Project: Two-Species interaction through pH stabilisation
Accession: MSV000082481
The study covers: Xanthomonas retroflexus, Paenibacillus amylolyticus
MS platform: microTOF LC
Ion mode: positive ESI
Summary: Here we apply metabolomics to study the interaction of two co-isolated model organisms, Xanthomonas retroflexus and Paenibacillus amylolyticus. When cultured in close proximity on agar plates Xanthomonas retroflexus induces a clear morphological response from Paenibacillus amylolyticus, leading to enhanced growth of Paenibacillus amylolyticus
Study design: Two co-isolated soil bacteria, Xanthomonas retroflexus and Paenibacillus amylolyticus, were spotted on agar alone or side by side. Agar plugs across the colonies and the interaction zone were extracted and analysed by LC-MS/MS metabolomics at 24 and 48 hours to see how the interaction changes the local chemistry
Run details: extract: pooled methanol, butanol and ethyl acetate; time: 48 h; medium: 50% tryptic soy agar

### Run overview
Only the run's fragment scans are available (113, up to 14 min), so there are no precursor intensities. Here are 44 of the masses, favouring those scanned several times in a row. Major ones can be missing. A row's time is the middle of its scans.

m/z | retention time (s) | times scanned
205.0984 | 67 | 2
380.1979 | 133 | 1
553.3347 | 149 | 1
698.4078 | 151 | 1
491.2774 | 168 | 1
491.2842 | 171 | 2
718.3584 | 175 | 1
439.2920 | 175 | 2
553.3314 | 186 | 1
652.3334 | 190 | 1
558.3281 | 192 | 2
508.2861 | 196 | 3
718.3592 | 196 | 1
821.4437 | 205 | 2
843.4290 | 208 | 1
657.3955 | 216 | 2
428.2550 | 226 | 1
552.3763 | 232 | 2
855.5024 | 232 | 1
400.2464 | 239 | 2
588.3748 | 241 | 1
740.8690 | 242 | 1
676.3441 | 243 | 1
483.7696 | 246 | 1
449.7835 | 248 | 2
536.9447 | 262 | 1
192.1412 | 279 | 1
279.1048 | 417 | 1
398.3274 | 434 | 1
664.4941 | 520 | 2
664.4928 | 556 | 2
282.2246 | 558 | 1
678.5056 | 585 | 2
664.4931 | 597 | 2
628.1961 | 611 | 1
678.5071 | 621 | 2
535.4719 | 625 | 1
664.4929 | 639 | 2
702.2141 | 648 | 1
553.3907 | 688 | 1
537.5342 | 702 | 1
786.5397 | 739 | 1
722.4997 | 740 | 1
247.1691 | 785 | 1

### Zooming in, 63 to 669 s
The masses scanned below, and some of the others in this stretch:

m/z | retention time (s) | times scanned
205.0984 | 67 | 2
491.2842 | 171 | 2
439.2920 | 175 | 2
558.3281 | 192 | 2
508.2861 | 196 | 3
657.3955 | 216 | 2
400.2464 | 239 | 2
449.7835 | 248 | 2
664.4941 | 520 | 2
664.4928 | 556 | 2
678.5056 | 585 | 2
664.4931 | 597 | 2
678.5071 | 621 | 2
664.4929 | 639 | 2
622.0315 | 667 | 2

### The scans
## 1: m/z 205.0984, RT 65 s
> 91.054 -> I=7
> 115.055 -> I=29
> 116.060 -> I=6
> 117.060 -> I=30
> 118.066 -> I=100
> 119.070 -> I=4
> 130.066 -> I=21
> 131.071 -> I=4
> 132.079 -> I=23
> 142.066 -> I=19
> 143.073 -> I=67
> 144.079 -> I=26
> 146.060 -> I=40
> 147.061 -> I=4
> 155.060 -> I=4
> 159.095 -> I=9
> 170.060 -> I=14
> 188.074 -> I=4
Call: Likely Tryptophan, NC(Cc1c[nH]c2ccccc12)C(=O)O (C11H12N2O2, [M+H]+). Class: Indoles and derivatives.
Annotated peaks: 91.054 C7H7+ loss of C4H6N2O2; 115.055 C9H7+ loss of C2H6N2O2; 118.066 C8H8N+ loss of C3H5NO2; 130.066 C9H8N+ indolylmethyl (quinolinium); 142.066 C10H8N+ loss of CH5NO2; 146.060 C9H8NO+ loss of C2H5NO; 170.060 C11H8NO+ loss of H2O + NH3
Chance of each structure for C11H12N2O2 [M+H]+: Tryptophan, NC(Cc1c[nH]c2ccccc12)C(=O)O, p=0.72; something else, p=0.28

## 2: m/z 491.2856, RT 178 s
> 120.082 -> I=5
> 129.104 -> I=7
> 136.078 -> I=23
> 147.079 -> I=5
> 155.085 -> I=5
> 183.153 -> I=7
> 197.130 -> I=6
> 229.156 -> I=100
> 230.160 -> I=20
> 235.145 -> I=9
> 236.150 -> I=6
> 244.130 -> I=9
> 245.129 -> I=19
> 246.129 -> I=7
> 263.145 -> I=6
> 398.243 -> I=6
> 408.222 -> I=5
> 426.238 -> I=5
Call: Tentative composition C25H39N4O6+. This scan alone may not settle the call.
Annotated peaks: 120.082 C8H10N+; 129.104 C6H13N2O+; 147.079 C5H11N2O3+; 155.085 C12H11+; 197.130 C10H17N2O2+; 229.156 C11H21N2O3+; 235.145 C13H19N2O2+; 236.150 C10H22NO5+; 244.130 C10H18N3O4+; 245.129 C14H17N2O2+; 246.129 C18H16N+; 263.145 C19H19O+; 426.238 C24H32N3O4+

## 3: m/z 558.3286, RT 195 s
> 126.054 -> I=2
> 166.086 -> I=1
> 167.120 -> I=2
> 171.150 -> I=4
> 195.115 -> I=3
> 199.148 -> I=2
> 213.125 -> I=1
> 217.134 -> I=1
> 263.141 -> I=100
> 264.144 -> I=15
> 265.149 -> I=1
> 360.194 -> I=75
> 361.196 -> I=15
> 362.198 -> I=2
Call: [M+H]+ of C29H43N5O6; probably CC(C)C(N)C(=O)NC(C(=O)N1CCCC1C(=O)N1CCCC1C(=O)NC(Cc1ccccc1)C(=O)O)C(C)C or a near isomer. Class: Polypeptides.
Annotated peaks: 171.150 C9H19N2O+; 263.141 C14H19N2O3+

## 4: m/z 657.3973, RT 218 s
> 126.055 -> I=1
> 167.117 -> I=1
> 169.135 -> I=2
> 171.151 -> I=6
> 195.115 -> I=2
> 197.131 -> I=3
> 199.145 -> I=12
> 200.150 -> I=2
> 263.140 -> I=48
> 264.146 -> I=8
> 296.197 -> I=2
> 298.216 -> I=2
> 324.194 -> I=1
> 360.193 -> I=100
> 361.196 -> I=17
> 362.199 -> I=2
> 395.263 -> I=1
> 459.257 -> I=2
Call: [M+H]+ of C34H52N6O7; probably CC(C)C(N)C(=O)NC(C(=O)NC(C(=O)N1CCCC1C(=O)N1CCCC1C(=O)NC(Cc1ccccc1)C(=O)O)C(C)C)C(C)C or a near isomer. Class: Polypeptides.
Annotated peaks: 171.151 C9H19N2O+; 199.145 C10H19N2O2+; 263.140 C14H19N2O3+

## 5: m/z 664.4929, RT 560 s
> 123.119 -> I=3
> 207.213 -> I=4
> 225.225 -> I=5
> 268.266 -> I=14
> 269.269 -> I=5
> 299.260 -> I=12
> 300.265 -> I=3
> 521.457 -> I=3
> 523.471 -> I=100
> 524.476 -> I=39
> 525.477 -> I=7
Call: Tentative composition C35H71NO8P+. This scan alone may not settle the call.
Annotated peaks: 225.225 C15H29O+; 268.266 C17H34NO+; 299.260 C18H35O3+

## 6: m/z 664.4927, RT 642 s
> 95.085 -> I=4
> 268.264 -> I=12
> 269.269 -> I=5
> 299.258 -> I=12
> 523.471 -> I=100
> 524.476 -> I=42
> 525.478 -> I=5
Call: Likely formula C35H70NO8P ([M+H]+, ion C35H71NO8P+). This scan alone may not settle the call.
Annotated peaks: 268.264 C17H34NO+; 299.258 C18H35O3+; 523.471 C33H63O4+ loss of C2H8NO4P

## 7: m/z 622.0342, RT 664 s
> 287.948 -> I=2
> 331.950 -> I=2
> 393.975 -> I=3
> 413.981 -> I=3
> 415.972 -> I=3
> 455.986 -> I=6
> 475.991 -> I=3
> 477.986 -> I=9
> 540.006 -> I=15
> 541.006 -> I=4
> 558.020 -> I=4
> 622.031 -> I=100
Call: Likely inorganic or metal-containing ion. This scan alone may not settle the call.

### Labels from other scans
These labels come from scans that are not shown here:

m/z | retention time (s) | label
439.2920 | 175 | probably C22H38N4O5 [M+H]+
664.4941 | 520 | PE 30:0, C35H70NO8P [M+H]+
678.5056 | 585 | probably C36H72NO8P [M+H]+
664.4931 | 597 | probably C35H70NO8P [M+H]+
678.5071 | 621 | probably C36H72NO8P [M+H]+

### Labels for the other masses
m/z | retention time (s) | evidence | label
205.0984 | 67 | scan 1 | likely Tryptophan, C11H12N2O2 [M+H]+
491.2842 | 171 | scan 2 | tentatively C25H39N4O6+
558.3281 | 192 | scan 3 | likely CC(C)C(N)C(=O)NC(C(=O)N1CCCC1C(=O)N1CCCC1C(=O)NC(Cc1ccccc1)C(=O)O)C(C)C or an isomer, C29H43N5O6 [M+H]+
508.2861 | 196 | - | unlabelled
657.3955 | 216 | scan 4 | likely CC(C)C(N)C(=O)NC(C(=O)NC(C(=O)N1CCCC1C(=O)N1CCCC1C(=O)NC(Cc1ccccc1)C(=O)O)C(C)C)C(C)C or an isomer, C34H52N6O7 [M+H]+
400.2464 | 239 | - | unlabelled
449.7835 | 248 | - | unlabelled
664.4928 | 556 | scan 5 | tentatively C35H71NO8P+
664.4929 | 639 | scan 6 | probably C35H70NO8P [M+H]+
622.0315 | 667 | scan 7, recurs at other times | probably an inorganic or metal-containing ion (perhaps background, or a peak's tail)